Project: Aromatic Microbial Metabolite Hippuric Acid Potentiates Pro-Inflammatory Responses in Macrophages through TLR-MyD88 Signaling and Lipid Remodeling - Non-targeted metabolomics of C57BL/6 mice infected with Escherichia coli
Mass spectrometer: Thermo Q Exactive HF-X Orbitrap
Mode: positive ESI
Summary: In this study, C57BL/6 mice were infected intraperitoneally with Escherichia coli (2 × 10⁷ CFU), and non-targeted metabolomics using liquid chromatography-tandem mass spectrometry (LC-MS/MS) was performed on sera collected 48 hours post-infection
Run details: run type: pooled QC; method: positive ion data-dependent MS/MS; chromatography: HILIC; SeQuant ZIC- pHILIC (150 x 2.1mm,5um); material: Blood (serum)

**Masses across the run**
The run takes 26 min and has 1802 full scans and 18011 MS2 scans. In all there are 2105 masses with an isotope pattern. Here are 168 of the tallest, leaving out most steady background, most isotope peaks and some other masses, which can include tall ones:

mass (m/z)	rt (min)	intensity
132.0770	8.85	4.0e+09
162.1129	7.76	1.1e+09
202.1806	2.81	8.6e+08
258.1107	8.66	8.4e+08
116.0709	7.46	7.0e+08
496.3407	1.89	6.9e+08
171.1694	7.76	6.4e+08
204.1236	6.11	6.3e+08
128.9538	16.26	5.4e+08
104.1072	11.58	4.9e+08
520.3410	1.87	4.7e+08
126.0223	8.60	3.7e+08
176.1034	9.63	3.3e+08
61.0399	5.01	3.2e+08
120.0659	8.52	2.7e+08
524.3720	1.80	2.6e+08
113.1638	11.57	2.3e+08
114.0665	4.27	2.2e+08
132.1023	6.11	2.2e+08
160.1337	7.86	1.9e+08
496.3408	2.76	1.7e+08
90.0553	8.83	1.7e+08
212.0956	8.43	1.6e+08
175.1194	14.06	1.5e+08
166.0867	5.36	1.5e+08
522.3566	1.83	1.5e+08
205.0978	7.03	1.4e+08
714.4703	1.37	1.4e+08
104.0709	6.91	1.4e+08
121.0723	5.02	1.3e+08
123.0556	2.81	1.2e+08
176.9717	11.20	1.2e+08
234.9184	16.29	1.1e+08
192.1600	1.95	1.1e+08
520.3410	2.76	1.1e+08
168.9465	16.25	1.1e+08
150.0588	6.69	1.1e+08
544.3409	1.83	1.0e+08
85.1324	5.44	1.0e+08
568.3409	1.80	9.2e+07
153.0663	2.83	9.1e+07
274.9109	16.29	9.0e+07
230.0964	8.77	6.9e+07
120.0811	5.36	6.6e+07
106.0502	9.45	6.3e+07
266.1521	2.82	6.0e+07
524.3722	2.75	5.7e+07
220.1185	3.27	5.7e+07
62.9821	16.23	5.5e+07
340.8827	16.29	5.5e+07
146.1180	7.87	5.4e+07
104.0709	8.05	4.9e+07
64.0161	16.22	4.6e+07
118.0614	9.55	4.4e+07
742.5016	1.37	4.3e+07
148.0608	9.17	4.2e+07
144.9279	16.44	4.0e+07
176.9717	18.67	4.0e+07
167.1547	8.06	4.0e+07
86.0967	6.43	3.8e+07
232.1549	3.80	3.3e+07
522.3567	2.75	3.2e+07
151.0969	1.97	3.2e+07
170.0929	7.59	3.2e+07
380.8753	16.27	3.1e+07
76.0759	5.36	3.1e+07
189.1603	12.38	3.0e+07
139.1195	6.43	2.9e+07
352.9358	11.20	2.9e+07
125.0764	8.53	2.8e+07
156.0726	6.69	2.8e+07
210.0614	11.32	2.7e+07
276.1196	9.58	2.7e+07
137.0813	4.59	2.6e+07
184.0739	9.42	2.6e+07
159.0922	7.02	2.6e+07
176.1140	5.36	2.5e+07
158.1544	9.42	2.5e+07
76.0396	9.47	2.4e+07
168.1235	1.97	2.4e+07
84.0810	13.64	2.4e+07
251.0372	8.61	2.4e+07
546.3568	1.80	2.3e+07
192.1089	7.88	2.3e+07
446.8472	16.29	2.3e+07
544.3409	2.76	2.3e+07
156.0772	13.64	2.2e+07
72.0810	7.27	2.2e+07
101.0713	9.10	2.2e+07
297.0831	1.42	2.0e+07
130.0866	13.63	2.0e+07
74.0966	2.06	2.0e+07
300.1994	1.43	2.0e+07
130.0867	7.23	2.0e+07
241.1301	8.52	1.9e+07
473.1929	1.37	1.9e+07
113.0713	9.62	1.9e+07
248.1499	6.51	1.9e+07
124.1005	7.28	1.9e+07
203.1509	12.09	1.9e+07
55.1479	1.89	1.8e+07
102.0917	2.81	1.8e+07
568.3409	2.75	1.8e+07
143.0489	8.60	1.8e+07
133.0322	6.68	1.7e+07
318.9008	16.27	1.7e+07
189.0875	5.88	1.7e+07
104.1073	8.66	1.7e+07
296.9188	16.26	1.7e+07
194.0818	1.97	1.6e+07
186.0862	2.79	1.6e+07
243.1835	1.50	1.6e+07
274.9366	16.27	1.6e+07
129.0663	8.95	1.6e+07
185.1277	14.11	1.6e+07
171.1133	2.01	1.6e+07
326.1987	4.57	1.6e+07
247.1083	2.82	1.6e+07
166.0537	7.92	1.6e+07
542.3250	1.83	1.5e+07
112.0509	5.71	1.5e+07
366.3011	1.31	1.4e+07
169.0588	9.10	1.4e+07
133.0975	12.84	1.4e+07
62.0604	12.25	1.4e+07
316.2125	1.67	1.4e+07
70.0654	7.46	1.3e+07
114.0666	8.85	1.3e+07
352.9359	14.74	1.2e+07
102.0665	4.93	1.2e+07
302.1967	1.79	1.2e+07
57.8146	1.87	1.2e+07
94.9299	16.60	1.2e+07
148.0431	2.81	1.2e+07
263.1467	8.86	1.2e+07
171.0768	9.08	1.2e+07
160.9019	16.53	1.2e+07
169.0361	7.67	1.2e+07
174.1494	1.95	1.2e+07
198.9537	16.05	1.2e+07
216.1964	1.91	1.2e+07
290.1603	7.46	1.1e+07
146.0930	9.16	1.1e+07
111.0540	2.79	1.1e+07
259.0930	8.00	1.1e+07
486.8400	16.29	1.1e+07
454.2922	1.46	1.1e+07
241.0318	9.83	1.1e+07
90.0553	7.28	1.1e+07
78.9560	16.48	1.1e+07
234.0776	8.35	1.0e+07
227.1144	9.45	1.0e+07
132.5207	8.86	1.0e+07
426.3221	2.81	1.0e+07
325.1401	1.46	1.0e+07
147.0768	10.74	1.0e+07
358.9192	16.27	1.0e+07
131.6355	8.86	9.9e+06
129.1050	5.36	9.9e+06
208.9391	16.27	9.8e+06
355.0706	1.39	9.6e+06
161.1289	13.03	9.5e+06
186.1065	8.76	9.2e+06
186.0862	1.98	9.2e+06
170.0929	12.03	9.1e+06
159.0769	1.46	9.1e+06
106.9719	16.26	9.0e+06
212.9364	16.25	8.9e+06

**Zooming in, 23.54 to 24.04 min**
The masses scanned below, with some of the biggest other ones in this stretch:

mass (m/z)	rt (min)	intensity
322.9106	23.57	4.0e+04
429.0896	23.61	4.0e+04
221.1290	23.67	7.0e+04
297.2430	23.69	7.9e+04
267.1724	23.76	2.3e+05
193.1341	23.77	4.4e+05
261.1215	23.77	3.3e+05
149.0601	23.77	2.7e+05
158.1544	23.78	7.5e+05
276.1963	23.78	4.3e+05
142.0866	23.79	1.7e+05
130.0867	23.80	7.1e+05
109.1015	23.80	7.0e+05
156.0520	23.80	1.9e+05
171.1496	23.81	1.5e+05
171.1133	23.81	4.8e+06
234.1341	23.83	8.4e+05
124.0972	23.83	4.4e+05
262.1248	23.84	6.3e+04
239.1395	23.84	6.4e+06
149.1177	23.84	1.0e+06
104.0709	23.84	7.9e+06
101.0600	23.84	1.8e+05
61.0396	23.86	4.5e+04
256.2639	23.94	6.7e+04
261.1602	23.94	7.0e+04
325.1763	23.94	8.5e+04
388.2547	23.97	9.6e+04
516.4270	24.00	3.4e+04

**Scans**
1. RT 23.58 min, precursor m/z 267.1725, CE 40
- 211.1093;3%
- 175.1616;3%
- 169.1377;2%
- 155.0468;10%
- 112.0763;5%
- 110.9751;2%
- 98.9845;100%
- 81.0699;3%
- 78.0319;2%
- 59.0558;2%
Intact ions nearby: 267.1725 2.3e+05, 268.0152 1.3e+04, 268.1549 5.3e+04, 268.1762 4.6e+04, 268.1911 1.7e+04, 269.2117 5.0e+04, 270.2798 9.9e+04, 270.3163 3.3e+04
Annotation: [M+H]+ of C12H27O4P, probably Tributyl phosphate, CCCCOP(=O)(OCCCC)OCCCC.
Possible structures for C12H27O4P [M+H]+ (probability):
- Tributyl phosphate, CCCCOP(=O)(OCCCC)OCCCC, p=90%
- not listed, p=10%
Fragment ions:
- 155.0468 C4H12O4P+ loss of C8H16
- 98.9845 H4O4P+ loss of C12H24

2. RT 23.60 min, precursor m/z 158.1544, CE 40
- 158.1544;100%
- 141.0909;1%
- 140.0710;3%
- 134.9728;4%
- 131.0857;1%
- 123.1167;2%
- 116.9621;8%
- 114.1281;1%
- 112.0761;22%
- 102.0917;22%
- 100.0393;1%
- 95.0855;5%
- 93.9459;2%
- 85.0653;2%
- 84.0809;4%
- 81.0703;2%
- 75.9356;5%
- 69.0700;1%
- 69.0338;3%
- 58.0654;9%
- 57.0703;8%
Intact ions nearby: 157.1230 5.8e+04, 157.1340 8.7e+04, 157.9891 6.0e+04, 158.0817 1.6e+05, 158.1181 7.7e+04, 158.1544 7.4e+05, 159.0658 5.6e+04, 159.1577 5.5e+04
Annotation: Composition C9H20NO+; not identified further.
Fragment ions:
- 158.1544 C9H20NO+ (precursor)
- 123.1167 C9H15+ loss of H2O + NH3
- 114.1281 C7H16N+ loss of C2H4O
- 102.0917 C5H12NO+ loss of C4H8
- 95.0855 C7H11+
- 85.0653 C5H9O+ loss of C4H11N
- 84.0809 C5H10N+ loss of C4H10O
- 81.0703 C6H9+
- 69.0700 C5H9+ loss of C4H11NO
- 69.0338 C4H5O+
- 58.0654 C3H8N+ loss of C6H12O
- 57.0703 C4H9+ loss of C5H11NO

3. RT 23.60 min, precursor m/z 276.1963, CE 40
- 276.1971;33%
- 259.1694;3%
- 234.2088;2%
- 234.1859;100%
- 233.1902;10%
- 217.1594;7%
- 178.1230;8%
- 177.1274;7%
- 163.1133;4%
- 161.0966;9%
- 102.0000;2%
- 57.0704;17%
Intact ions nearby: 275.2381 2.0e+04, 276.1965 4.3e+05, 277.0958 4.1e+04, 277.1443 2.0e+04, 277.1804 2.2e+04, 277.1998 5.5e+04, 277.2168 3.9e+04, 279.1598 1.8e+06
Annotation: Composition C17H26NO2+; not identified further.
Possible structures for C17H25NO2 [M+H]+ (probability):
- CC(C)(C)c1cc(C2CC(=O)N2)cc(C(C)(C)C)c1O (in silico), p=10%
- 3-(3,5-ditert-butyl-2-hydroxyphenyl)prop-2-enamide, CC(C)(C)c1cc(C=CC(N)=O)c(O)c(C(C)(C)C)c1, p=3%
- not listed, p=87%
Fragment ions:
- 276.1971 C17H26NO2+ (precursor)
- 234.1859 C15H24NO+ loss of C2H2O
- 233.1902 C16H25O+ loss of HNCO
- 217.1594 C15H21O+ loss of C2H5NO
- 178.1230 C11H16NO+ loss of C6H10O
- 177.1274 C12H17O+ loss of C5H9NO
- 161.0966 C11H13O+ loss of C6H13NO
- 57.0704 C4H9+

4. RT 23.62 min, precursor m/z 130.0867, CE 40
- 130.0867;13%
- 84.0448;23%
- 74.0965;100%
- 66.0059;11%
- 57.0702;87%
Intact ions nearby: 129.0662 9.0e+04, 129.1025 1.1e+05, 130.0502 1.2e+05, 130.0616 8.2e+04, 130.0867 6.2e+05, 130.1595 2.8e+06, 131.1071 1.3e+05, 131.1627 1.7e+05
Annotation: Likely formula C6H11NO2 ([M+H]+, ion C6H12NO2+).
Possible structures for C6H11NO2 [M+H]+ (probability):
- Pipecolic acid, O=C(O)C1CCCCN1, p=38%
- N-(2-methylpropyl)-2-oxoacetamide, CC(C)CNC(=O)C=O, p=4%
- not listed, p=58%
Fragment ions:
- 130.0867 C6H12NO2+ (precursor)
- 84.0448 C4H6NO+ loss of C2H6O
- 74.0965 C4H12N+ loss of C2O2
- 57.0702 C4H9+ loss of C2H3NO2

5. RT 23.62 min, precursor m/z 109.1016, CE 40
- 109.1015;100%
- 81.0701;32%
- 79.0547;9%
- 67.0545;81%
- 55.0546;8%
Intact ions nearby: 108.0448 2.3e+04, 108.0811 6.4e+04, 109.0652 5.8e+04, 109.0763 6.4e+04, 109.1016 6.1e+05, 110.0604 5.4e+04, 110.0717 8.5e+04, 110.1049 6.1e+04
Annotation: Composition C8H13+; not identified further.
Fragment ions:
- 109.1015 C8H13+ (precursor)
- 81.0701 C6H9+ loss of C2H4
- 79.0547 C6H7+ loss of C2H6
- 67.0545 C5H7+ loss of C3H6
- 55.0546 C4H7+ loss of C4H6

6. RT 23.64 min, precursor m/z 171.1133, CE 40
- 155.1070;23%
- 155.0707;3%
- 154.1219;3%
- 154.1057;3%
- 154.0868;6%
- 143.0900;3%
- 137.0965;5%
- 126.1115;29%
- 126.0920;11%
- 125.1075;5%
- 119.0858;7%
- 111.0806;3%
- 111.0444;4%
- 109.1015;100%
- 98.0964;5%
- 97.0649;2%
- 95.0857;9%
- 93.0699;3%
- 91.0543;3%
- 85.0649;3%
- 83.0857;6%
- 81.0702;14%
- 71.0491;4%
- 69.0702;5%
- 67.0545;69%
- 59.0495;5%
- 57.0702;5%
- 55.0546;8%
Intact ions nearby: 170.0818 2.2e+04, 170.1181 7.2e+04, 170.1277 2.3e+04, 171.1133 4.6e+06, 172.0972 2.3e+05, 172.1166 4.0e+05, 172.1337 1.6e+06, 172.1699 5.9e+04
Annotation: Composition C8H15N2O2+; not identified further.

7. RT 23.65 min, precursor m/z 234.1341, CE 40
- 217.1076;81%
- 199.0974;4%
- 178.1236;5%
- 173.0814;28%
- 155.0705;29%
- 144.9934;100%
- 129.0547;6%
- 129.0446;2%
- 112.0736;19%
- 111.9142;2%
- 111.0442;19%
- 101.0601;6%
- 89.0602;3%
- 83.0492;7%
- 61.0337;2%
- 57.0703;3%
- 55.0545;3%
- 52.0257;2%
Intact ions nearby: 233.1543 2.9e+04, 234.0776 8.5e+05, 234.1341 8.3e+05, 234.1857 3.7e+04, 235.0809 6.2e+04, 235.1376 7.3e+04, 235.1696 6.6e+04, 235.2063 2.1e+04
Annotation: Composition C10H20NO5+; not identified further. The spectrum may be mixed.
Fragment ions:
- 217.1076 C10H17O5+ loss of NH3
- 173.0814 C8H13O4+ loss of C2H7NO
- 155.0705 C8H11O3+
- 129.0547 C6H9O3+ loss of C4H11NO2
- 111.0442 C6H7O2+
- 101.0601 C5H9O2+ loss of C5H11NO3
- 83.0492 C5H7O+ loss of C5H13NO4

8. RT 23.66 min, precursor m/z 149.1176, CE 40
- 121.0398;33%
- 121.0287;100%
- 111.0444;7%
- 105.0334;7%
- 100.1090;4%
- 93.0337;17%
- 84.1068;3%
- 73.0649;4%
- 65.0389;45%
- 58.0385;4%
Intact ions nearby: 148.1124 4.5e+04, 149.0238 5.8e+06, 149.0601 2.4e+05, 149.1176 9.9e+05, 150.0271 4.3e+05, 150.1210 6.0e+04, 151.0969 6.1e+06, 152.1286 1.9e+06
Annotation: Tentative composition C7H17O3+. The spectrum may be mixed.

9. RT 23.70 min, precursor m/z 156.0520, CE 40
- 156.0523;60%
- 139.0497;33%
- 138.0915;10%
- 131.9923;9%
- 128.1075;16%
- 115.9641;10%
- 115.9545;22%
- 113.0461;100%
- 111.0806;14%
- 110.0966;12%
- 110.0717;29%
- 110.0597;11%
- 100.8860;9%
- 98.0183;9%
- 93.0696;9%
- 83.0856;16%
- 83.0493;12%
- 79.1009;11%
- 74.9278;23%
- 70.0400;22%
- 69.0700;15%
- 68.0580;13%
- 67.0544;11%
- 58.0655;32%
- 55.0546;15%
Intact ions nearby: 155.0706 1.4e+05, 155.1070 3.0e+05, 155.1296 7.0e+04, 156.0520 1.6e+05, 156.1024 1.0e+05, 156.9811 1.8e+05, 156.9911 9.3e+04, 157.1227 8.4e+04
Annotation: Tentative composition C4H6N5O2+. This spectrum alone may not be enough to confirm it. The spectrum may be mixed.

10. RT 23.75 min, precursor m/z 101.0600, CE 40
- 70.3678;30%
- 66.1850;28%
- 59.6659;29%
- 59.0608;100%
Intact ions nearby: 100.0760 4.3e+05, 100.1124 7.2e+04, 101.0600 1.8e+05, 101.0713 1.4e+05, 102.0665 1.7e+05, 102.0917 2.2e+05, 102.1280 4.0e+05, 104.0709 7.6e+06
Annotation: Composition C5H9O2+; not identified further. A better scan would help confirm this. Some main peaks are unassigned, so the spectrum may be mixed.

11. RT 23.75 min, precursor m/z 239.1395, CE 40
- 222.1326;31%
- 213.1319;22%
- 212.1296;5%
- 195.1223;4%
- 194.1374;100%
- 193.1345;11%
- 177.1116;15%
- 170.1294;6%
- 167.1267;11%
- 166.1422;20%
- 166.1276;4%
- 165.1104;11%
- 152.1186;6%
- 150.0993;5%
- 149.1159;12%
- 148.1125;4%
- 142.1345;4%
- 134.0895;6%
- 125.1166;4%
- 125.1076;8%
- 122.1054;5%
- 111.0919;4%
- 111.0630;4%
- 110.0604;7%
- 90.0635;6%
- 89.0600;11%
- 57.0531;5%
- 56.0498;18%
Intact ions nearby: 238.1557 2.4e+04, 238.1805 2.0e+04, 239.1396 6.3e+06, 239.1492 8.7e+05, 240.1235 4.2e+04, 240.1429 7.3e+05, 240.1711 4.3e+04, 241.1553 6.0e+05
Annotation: Tentative composition C12H19N2O3+. This ion alone may not settle the call. Some main peaks are unassigned, so the spectrum may be mixed.

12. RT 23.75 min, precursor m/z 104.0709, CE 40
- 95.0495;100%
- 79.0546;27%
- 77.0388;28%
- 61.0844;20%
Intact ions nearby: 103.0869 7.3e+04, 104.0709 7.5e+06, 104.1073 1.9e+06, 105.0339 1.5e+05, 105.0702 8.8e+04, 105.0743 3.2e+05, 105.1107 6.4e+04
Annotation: Tentative composition C4H10NO2+. Some main peaks are unassigned, so the spectrum may be mixed.

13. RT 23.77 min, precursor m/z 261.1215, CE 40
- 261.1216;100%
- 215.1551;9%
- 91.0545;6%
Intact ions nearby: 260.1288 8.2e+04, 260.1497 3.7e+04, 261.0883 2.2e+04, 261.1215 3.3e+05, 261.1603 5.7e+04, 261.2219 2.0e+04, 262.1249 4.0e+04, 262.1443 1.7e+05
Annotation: Tentative composition C12H18N2NaO3+. A better scan would help confirm this.

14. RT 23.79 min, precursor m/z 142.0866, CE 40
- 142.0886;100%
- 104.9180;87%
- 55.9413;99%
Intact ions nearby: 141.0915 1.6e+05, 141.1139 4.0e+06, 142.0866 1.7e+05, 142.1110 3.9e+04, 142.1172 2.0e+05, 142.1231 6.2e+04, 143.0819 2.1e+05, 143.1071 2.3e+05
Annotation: Tentative composition C7H12NO2+. This ion alone may not settle the call. The spectrum may be mixed.

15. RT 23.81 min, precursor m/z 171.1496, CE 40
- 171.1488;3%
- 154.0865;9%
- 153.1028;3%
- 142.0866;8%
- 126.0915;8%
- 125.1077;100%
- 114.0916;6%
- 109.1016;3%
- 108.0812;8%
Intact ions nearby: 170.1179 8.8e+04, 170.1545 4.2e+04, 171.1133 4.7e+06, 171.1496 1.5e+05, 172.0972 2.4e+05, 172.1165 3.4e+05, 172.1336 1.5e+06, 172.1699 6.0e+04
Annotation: Likely formula C9H18N2O ([M+H]+, ion C9H19N2O+). The spectrum may be mixed.
Fragment ions:
- 171.1488 C9H19N2O+ (precursor)
- 126.0915 C7H12NO+ loss of C2H7N
- 125.1077 C7H13N2+ loss of C2H6O
- 114.0916 C6H12NO+ loss of C3H7N
- 108.0812 C7H10N+

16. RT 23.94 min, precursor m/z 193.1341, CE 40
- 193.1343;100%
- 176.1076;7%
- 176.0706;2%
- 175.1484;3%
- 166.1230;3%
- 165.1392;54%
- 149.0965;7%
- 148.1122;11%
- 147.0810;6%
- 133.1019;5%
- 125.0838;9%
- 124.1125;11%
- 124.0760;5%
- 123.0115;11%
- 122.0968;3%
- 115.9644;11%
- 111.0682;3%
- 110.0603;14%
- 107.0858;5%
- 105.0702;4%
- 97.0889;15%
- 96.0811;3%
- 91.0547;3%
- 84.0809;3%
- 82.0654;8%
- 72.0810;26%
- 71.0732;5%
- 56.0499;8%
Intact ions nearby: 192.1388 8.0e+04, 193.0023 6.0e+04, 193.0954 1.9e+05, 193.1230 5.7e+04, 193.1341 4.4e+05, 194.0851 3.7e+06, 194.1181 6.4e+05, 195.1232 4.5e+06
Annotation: Composition C11H17N2O+; not identified further.
Fragment ions:
- 193.1343 C11H17N2O+ (precursor)
- 176.1076 C11H14NO+ loss of NH3
- 166.1230 C10H16NO+ loss of HCN
- 165.1392 C10H17N2+ loss of CO
- 149.0965 C10H13O+ loss of CH4N2
- 148.1122 C10H14N+ loss of CH3NO
- 147.0810 C10H11O+ loss of CH6N2
- 133.1019 C10H13+ loss of CH4N2O
- 124.1125 C8H14N+ loss of C3H3NO
- 124.0760 C7H10NO+ loss of C4H7N
- 122.0968 C8H12N+ loss of C3H5NO
- 110.0603 C6H8NO+ loss of C5H9N
- 107.0858 C8H11+ loss of C3H6N2O
- 105.0702 C8H9+ loss of C3H8N2O
- 96.0811 C6H10N+ loss of C5H7NO
- 91.0547 C7H7+ loss of C4H10N2O
- 84.0809 C5H10N+ loss of C6H7NO
- 82.0654 C5H8N+ loss of C6H9NO
- 72.0810 C4H10N+ loss of C7H7NO
- 56.0499 C3H6N+ loss of C8H11NO

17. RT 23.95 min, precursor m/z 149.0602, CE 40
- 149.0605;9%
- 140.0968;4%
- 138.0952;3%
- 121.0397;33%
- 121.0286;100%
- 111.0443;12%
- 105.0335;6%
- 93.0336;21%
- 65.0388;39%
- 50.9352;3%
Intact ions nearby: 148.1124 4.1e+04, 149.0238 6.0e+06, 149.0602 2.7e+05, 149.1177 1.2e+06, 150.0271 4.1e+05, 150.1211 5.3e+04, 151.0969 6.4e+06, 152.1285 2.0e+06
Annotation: Composition C9H9O2+; not identified further.
Possible structures for C9H10O3 [M+H-H2O]+ (probability):
- Ethyl salicylate, CCOC(=O)c1ccccc1O, p=23%
- 2-Ethoxybenzoic acid, CCOc1ccccc1C(=O)O, p=3%
- not listed, p=74%
Fragment ions:
- 149.0605 C9H9O2+ (precursor)
- 121.0286 C7H5O2+ loss of C2H4
- 111.0443 C6H7O2+ loss of C3H2
- 105.0335 C7H5O+ loss of C2H4O
- 93.0336 C6H5O+ loss of C3H4O
- 65.0388 C5H5+ loss of C4H4O2

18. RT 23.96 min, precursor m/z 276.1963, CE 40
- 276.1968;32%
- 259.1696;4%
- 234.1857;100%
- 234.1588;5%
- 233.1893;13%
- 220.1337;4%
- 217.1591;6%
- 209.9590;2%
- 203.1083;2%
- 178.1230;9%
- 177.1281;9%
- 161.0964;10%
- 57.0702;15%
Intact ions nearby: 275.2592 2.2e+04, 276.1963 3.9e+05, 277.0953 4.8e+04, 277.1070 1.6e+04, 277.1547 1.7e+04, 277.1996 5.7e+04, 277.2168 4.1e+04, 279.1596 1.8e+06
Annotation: Composition C17H26NO2+; not identified further.
Possible structures for C17H25NO2 [M+H]+ (probability):
- CC(C)(C)c1cc(C2CC(=O)N2)cc(C(C)(C)C)c1O (in silico), p=10%
- 3-(3,5-ditert-butyl-2-hydroxyphenyl)prop-2-enamide, CC(C)(C)c1cc(C=CC(N)=O)c(O)c(C(C)(C)C)c1, p=3%
- not listed, p=87%
Fragment ions:
- 276.1968 C17H26NO2+ (precursor)
- 259.1696 C17H23O2+ loss of NH3
- 234.1857 C15H24NO+ loss of C2H2O
- 217.1591 C15H21O+ loss of C2H5NO
- 178.1230 C11H16NO+ loss of C6H10O
- 177.1281 C12H17O+ loss of C5H9NO
- 161.0964 C11H13O+ loss of C6H13NO
- 57.0702 C4H9+

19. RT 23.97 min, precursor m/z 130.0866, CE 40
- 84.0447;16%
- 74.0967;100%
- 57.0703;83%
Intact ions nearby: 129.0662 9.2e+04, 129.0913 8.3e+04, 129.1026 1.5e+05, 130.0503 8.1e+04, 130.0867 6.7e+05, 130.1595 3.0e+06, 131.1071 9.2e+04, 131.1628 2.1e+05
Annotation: Likely formula C6H11NO2 ([M+H]+, ion C6H12NO2+).
Possible structures for C6H11NO2 [M+H]+ (probability):
- Pipecolic acid, O=C(O)C1CCCCN1, p=38%
- N-(2-methylpropyl)-2-oxoacetamide, CC(C)CNC(=O)C=O, p=4%
- not listed, p=58%
Fragment ions:
- 84.0447 C4H6NO+ loss of C2H6O
- 74.0967 C4H12N+ loss of C2O2
- 57.0703 C4H9+ loss of C2H3NO2

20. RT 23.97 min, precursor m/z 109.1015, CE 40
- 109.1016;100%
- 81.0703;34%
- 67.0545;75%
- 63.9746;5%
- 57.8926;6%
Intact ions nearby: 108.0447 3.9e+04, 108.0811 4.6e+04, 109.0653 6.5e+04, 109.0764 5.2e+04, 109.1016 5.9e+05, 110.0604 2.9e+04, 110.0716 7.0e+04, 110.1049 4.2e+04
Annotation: Composition C8H13+; not identified further.
Fragment ions:
- 109.1016 C8H13+ (precursor)
- 81.0703 C6H9+ loss of C2H4
- 67.0545 C5H7+ loss of C3H6

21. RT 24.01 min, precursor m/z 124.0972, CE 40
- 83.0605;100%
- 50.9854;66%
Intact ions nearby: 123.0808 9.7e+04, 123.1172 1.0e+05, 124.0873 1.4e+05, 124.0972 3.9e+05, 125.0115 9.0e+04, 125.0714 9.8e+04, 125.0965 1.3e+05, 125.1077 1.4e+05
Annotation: Tentative composition C4H14NO3+. This ion alone may not settle the call.

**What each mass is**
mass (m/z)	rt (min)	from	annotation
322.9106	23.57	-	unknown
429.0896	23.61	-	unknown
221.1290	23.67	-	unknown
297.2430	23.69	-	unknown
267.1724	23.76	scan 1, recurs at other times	likely Tributyl phosphate, C12H27O4P [M+H]+, usually a lab contaminant (perhaps background, or a peak's tail)
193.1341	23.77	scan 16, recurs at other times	C11H17N2O+ (perhaps background, or a peak's tail)
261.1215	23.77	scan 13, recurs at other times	tentatively C12H18N2NaO3+ (perhaps background, or a peak's tail)
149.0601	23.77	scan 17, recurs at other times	C9H9O2+ (perhaps background, or a peak's tail)
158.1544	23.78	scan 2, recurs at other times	C9H20NO+ (perhaps background, or a peak's tail)
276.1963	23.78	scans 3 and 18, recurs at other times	C17H26NO2+ (perhaps background, or a peak's tail)
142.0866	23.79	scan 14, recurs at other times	tentatively C7H12NO2+ (the spectrum may be mixed) (perhaps background, or a peak's tail)
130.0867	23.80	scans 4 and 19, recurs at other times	probably C6H11NO2 [M+H]+ (perhaps background, or a peak's tail)
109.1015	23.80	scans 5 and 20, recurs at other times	C8H13+ (perhaps background, or a peak's tail)
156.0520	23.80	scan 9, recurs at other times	tentatively C4H6N5O2+ (the spectrum may be mixed) (perhaps background, or a peak's tail)
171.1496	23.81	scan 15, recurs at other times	probably C9H18N2O [M+H]+ (the spectrum may be mixed) (perhaps background, or a peak's tail)
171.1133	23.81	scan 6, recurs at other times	probably C8H15N2O2+ (perhaps background, or a peak's tail)
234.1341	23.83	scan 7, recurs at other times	C10H20NO5+ (the spectrum may be mixed) (perhaps background, or a peak's tail)
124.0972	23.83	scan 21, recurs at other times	tentatively C4H14NO3+ (perhaps background, or a peak's tail)
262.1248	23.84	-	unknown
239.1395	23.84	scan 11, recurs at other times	tentatively C12H19N2O3+ (the spectrum may be mixed) (perhaps background, or a peak's tail)
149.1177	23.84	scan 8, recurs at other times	tentatively C7H17O3+ (the spectrum may be mixed) (perhaps background, or a peak's tail)
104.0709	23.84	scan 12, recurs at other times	tentatively C4H10NO2+ (the spectrum may be mixed) (perhaps background, or a peak's tail)
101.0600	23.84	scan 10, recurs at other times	probably C5H9O2+ (the spectrum may be mixed) (perhaps background, or a peak's tail)
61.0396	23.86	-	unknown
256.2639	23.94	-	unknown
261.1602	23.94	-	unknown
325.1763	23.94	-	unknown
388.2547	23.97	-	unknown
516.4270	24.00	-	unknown